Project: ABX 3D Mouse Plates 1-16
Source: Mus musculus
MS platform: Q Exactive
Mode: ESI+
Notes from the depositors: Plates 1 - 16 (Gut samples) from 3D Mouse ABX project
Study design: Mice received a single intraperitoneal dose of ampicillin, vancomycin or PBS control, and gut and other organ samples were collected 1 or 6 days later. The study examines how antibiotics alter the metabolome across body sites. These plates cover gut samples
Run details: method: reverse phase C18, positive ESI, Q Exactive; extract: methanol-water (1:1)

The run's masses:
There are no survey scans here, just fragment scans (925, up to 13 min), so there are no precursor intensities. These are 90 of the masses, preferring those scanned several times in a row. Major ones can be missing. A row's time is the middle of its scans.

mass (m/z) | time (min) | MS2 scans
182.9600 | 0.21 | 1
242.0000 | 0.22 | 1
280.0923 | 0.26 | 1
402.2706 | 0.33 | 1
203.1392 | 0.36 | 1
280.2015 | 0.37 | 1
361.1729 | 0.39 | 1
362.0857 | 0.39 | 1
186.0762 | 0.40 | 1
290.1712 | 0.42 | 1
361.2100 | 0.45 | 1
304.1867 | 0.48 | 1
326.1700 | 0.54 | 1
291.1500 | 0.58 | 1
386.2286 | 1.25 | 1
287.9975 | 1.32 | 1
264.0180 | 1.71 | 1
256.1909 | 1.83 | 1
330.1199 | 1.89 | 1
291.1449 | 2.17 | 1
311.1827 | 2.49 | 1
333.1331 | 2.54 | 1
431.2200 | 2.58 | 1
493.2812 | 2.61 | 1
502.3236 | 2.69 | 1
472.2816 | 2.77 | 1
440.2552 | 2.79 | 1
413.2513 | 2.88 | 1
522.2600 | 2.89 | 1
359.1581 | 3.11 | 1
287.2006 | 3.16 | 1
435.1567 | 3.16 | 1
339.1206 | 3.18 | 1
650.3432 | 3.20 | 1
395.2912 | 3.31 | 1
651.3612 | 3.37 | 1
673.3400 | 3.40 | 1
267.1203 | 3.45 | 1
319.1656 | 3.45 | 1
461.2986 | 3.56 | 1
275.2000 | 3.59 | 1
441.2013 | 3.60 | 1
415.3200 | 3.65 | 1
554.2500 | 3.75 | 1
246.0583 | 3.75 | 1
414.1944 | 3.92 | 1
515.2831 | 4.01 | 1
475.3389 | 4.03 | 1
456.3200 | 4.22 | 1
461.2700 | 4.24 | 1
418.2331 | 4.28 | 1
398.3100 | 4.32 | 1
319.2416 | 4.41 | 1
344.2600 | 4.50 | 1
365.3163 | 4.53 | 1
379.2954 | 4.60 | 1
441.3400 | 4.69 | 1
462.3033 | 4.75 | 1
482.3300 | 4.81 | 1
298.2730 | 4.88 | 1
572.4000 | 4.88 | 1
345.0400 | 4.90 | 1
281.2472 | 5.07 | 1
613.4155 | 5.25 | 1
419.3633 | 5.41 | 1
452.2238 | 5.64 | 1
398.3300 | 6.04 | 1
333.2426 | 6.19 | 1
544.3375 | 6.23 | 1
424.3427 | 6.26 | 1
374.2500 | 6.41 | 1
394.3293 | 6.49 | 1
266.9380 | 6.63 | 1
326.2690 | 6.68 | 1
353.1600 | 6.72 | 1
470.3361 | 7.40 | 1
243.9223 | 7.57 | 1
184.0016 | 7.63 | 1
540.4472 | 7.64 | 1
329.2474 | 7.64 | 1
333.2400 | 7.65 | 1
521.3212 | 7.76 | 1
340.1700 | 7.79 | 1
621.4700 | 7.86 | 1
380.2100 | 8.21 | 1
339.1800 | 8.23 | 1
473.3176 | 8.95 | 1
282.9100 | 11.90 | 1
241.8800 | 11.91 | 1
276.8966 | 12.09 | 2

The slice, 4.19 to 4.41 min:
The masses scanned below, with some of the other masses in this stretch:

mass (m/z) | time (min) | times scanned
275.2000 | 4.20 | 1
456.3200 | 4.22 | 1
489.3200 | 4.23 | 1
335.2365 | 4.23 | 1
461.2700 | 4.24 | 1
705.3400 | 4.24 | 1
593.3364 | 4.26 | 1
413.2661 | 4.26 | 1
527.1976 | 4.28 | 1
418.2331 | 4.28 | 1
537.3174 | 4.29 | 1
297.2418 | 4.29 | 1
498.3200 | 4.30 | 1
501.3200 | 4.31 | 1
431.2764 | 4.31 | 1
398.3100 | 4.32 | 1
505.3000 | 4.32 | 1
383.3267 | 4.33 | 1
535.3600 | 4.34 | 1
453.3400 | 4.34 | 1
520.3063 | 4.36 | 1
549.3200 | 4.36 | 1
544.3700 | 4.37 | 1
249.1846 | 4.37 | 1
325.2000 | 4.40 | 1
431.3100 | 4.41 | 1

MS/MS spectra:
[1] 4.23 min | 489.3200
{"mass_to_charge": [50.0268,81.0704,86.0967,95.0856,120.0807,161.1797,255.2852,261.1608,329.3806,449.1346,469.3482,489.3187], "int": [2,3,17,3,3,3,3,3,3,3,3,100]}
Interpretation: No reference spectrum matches. Formula: undetermined. By mass alone: 120.0807 C8H10N+, 95.0856 C7H11+, 86.0967 C5H12N+, 81.0704 C6H9+.

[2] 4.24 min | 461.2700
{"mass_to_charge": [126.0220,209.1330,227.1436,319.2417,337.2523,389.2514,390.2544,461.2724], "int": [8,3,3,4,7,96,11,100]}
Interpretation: Best ion formula, uncertain: C21H42NaO9+. A better scan would help confirm this.
Chance of each structure for C21H42O9 [M+Na]+: CC(O)COC(C)COC(C)COC(C)COC(C)COC(C)COCCC(=O)O: 0.15 | CC(O)COC(C)COC(C)COC(C)COC(C)COC(C)COC(C)C(=O)O (in silico): 0.07 | none of these: 0.78
Annotated peaks: 389.2514 = C18H38NaO7+ loss of C3H4O2 | 461.2724 = C21H42NaO9+ (precursor)

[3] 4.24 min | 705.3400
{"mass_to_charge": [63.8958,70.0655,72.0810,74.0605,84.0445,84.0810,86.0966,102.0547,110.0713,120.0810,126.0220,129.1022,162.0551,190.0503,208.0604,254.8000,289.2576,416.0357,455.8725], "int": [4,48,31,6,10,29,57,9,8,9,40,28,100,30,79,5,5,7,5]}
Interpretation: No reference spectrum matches. Formula: undetermined. By mass alone: 120.0810 C8H10N+, 110.0713 C5H8N3+, 102.0547 C4H8NO2+, 86.0966 C5H12N+, 84.0810 C5H10N+, 84.0445 C4H6NO+, 74.0605 C3H8NO+, 72.0810 C4H10N+, 70.0655 C4H8N+.

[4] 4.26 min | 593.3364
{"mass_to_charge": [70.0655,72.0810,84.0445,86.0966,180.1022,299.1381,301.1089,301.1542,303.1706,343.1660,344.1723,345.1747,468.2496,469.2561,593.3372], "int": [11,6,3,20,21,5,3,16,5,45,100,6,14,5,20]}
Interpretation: Best ion formula, uncertain: C33H45N4O6+. A better scan would help confirm this.
Chance of each structure for C33H44N4O6 [M+H]+: Urobilinogen, CCC1=C(C)C(Cc2[nH]c(Cc3[nH]c(CC4NC(=O)C(C)=C4CC)c(C)c3CCC(=O)O)c(CCC(=O)O)c2C)NC1=O: 0.37 | CCC=C(C)C(Cc1[nH]c(C=C2N=C(CC3NC(=O)C(C)=C3CC)C(C)=C2CCC(=O)O)c(CCC(=O)O)c1C)NC=O: 0.06 | none of these: 0.57
Annotated peaks: 70.0655 = C4H8N+ | 72.0810 = C4H10N+ | 86.0966 = C5H12N+ | 180.1022 = C10H14NO2+ | 299.1381 = C17H19N2O3+ | 301.1542 = C17H21N2O3+ | 303.1706 = C17H23N2O3+ | 343.1660 = C19H23N2O4+ | 344.1723 = C19H24N2O4+• | 468.2496 = C26H34N3O5+ loss of C7H11NO | 593.3372 = C33H45N4O6+ (precursor)

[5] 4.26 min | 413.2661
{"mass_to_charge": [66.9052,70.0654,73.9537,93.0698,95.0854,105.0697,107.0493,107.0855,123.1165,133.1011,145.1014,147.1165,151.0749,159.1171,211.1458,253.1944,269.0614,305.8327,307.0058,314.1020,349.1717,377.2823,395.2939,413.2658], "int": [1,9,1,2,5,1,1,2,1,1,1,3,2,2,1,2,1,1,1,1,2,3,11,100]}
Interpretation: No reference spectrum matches. Formula: undetermined. By mass alone: 159.1171 C12H15+, 147.1165 C11H15+, 145.1014 C11H13+, 133.1011 C10H13+, 123.1165 C9H15+, 107.0855 C8H11+, 107.0493 C7H7O+, 105.0697 C8H9+, 95.0854 C7H11+, 93.0698 C7H9+, 70.0654 C4H8N+.

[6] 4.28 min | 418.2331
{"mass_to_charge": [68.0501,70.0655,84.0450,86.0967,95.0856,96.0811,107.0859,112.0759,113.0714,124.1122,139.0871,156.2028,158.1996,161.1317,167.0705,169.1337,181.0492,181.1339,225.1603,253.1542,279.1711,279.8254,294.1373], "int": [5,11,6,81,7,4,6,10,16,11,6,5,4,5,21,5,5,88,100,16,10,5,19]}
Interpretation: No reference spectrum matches. Tentative formulas, best first: C22H32N3O5+ 0.36. By mass alone: 139.0871 C7H11N2O+, 124.1122 C8H14N+, 113.0714 C5H9N2O+, 112.0759 C6H10NO+, 107.0859 C8H11+, 95.0856 C7H11+, 86.0967 C5H12N+, 84.0450 C4H6NO+, 70.0655 C4H8N+.

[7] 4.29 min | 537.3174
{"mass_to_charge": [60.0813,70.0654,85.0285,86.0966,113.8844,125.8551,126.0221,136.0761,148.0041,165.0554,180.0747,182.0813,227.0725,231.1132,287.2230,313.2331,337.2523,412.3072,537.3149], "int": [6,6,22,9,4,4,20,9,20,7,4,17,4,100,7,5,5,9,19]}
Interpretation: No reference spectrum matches. Formula: undetermined. By mass alone: 136.0761 C8H10NO+, 86.0966 C5H12N+, 85.0285 C4H5O2+, 70.0654 C4H8N+, 60.0813 C3H10N+.

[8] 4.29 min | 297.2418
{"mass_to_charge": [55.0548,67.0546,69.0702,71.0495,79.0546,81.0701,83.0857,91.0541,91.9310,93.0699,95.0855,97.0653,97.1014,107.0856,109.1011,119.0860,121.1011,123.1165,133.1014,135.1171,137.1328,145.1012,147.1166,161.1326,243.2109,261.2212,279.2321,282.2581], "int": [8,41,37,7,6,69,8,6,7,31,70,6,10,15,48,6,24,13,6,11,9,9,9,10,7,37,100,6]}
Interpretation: Ion formula C18H33O3+; adduct and structure open.
Annotated peaks: 55.0548 = C4H7+ | 67.0546 = C5H7+ | 69.0702 = C5H9+ | 71.0495 = C4H7O+ | 79.0546 = C6H7+ | 81.0701 = C6H9+ | 83.0857 = C6H11+ | 91.0541 = C7H7+ | 93.0699 = C7H9+ | 95.0855 = C7H11+ | 97.0653 = C6H9O+ | 97.1014 = C7H13+ | 107.0856 = C8H11+ loss of C10H22O3 | 109.1011 = C8H13+ loss of C10H20O3 | 119.0860 = C9H11+ | 121.1011 = C9H13+ loss of C9H20O3 | 123.1165 = C9H15+ loss of C9H18O3 | 133.1014 = C10H13+ | 135.1171 = C10H15+ loss of C8H18O3 | 137.1328 = C10H17+ loss of C8H16O3 | 145.1012 = C11H13+ | 147.1166 = C11H15+ | 161.1326 = C12H17+ | 243.2109 = C18H27+ loss of 3 H2O | 261.2212 = C18H29O+ loss of 2 H2O | 279.2321 = C18H31O2+ loss of H2O

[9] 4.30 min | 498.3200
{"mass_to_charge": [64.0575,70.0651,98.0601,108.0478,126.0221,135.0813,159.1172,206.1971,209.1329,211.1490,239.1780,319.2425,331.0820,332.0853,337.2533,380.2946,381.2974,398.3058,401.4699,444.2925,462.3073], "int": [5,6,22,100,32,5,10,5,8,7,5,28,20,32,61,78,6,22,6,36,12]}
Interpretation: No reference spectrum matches. Formula: undetermined. By mass alone: 159.1172 C12H15+, 135.0813 C9H11O+, 70.0651 C4H8N+.

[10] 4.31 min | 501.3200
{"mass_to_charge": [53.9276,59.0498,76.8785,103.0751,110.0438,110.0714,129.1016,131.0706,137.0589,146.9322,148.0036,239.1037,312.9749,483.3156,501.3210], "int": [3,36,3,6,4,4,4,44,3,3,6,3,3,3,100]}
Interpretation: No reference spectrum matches. Formula: undetermined. By mass alone: 131.0706 C6H11O3+, 110.0714 C5H8N3+, 59.0498 C3H7O+.

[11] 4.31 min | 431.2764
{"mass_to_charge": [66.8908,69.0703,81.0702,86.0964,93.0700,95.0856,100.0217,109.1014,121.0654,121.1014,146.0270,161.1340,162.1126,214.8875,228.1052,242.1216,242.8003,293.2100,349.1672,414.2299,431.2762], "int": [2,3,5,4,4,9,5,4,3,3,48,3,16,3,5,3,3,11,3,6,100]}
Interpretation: Ion formula C24H40NaO5+; adduct and structure open. A better scan would help confirm this.

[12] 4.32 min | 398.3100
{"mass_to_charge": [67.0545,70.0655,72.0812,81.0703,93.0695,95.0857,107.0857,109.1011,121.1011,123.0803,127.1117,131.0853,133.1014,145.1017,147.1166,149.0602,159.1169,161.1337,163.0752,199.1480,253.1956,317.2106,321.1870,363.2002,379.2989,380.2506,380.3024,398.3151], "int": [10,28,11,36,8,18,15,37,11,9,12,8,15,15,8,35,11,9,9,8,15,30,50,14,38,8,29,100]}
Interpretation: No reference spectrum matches. Formula: undetermined. By mass alone: 159.1169 C12H15+, 147.1166 C11H15+, 145.1017 C11H13+, 133.1014 C10H13+, 131.0853 C10H11+, 121.1011 C9H13+, 109.1011 C8H13+, 107.0857 C8H11+, 95.0857 C7H11+, 93.0695 C7H9+, 81.0703 C6H9+, 72.0812 C4H10N+, 70.0655 C4H8N+, 67.0545 C5H7+.

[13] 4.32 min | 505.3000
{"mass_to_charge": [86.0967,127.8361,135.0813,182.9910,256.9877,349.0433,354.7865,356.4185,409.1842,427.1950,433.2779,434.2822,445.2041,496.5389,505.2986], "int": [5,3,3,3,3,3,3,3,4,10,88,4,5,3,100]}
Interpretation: Best ion formula, uncertain: C23H46NaO10+. This ion alone may not settle the call.

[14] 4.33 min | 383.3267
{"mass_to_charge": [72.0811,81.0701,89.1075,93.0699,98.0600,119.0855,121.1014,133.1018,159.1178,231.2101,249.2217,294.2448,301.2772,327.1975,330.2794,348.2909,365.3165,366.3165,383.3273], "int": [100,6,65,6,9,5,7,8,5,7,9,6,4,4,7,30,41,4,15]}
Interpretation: Tentatively the lipid FA 18:2;O2 amide of putrescine (C22H42N2O3, [M+H]+).
Annotated peaks: 72.0811 = C4H10N+ | 81.0701 = C6H9+ | 89.1075 = C4H13N2+ | 93.0699 = C7H9+ | 98.0600 = C5H8NO+ | 119.0855 = C9H11+ | 121.1014 = C9H13+ | 133.1018 = C10H13+ | 159.1178 = C12H15+ | 249.2217 = C17H29O+ loss of C5H14N2O2 | 330.2794 = C22H36NO+ loss of 2 H2O + NH3 | 348.2909 = C22H38NO2+ loss of H2O + NH3 | 365.3165 = C22H41N2O2+ loss of H2O | 383.3273 = C22H43N2O3+ (precursor)

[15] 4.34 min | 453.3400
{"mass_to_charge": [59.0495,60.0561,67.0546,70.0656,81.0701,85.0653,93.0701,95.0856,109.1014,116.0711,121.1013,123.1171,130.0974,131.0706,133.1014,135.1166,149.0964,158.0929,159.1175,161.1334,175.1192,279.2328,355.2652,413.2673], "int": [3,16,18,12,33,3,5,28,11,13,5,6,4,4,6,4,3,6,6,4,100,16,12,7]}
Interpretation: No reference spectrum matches. Formula: undetermined. By mass alone: 159.1175 C12H15+, 133.1014 C10H13+, 123.1171 C9H15+, 121.1013 C9H13+, 116.0711 C5H10NO2+, 109.1014 C8H13+, 95.0856 C7H11+, 81.0701 C6H9+, 70.0656 C4H8N+, 67.0546 C5H7+.

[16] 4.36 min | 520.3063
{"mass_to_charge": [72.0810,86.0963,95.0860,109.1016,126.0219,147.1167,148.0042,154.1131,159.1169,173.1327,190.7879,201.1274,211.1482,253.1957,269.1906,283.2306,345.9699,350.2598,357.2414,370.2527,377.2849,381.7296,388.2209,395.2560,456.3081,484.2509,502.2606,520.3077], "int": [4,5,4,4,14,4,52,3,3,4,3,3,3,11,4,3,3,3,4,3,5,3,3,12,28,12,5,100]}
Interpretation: Best ion formula, uncertain: C27H47NNaO5S+. A better scan would help confirm this.
Annotated peaks: 72.0810 = C4H10N+ | 86.0963 = C5H12N+ | 95.0860 = C7H11+ | 109.1016 = C8H13+ | 126.0219 = C2H8NO3S+ | 147.1167 = C11H15+ | 148.0042 = C2H7NNaO3S+ | 159.1169 = C12H15+ | 173.1327 = C13H17+ | 201.1274 = C14H17O+ | 211.1482 = C16H19+ | 357.2414 = C21H34NaO3+ loss of C6H13NO2S | 377.2849 = C22H42NaOS+ loss of C5H5NO4 | 456.3081 = C26H43NNaO4+ loss of CH4OS | 520.3077 = C27H47NNaO5S+ (precursor)

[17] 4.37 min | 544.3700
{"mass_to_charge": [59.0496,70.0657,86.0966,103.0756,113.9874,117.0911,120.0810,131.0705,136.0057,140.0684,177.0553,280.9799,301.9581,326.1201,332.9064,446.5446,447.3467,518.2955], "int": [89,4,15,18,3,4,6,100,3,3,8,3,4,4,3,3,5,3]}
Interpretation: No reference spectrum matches. Formula: undetermined. By mass alone: 131.0705 C6H11O3+, 120.0810 C8H10N+, 103.0756 C5H11O2+, 86.0966 C5H12N+, 59.0496 C3H7O+.

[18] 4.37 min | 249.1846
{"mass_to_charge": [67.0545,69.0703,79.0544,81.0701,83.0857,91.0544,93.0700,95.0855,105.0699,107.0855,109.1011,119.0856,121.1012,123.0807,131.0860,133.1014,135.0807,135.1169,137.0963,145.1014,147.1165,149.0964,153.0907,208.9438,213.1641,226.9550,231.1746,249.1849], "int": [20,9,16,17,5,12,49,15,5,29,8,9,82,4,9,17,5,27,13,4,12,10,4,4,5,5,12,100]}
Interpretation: Ion formula C16H25O2+; adduct and structure open.
Annotated peaks: 67.0545 = C5H7+ loss of C11H18O2 | 69.0703 = C5H9+ loss of C11H16O2 | 79.0544 = C6H7+ loss of C10H18O2 | 81.0701 = C6H9+ loss of C10H16O2 | 83.0857 = C6H11+ loss of C10H14O2 | 91.0544 = C7H7+ loss of C9H18O2 | 93.0700 = C7H9+ loss of C9H16O2 | 95.0855 = C7H11+ loss of C9H14O2 | 105.0699 = C8H9+ loss of C8H16O2 | 107.0855 = C8H11+ loss of C8H14O2 | 109.1011 = C8H13+ loss of C8H12O2 | 119.0856 = C9H11+ loss of C7H14O2 | 121.1012 = C9H13+ loss of C7H12O2 | 123.0807 = C8H11O+ loss of C8H14O | 131.0860 = C10H11+ loss of C6H14O2 | 133.1014 = C10H13+ loss of C6H12O2 | 135.0807 = C9H11O+ loss of C7H14O | 135.1169 = C10H15+ loss of C6H10O2 | 137.0963 = C9H13O+ loss of C7H12O | 145.1014 = C11H13+ loss of C5H12O2 | 147.1165 = C11H15+ loss of C5H10O2 | 149.0964 = C10H13O+ loss of C6H12O | 153.0907 = C9H13O2+ loss of C7H12 | 213.1641 = C16H21+ loss of 2 H2O | 231.1746 = C16H23O+ loss of H2O | 249.1849 = C16H25O2+ (precursor)

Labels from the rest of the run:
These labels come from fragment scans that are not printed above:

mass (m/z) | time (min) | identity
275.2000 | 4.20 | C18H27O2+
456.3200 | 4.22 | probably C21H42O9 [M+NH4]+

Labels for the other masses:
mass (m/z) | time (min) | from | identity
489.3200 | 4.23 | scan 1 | unknown
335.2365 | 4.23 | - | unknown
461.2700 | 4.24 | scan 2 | tentatively C21H42NaO9+
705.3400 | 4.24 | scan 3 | unknown
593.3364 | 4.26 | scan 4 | tentatively C33H45N4O6+
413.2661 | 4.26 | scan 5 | unknown
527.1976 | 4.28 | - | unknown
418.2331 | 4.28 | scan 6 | unknown
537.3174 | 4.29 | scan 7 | unknown
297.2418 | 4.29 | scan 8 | C18H33O3+
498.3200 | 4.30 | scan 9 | unknown
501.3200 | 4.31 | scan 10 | unknown
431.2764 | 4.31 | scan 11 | probably C24H40NaO5+
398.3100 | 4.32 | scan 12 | unknown
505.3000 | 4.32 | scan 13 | tentatively C23H46NaO10+
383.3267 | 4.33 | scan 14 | tentatively FA 18:2;O2 amide of putrescine, C22H42N2O3 [M+H]+
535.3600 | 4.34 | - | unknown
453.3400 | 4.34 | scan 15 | unknown
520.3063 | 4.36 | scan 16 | tentatively C27H47NNaO5S+
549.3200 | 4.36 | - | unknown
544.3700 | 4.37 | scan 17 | unknown
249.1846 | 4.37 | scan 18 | C16H25O2+
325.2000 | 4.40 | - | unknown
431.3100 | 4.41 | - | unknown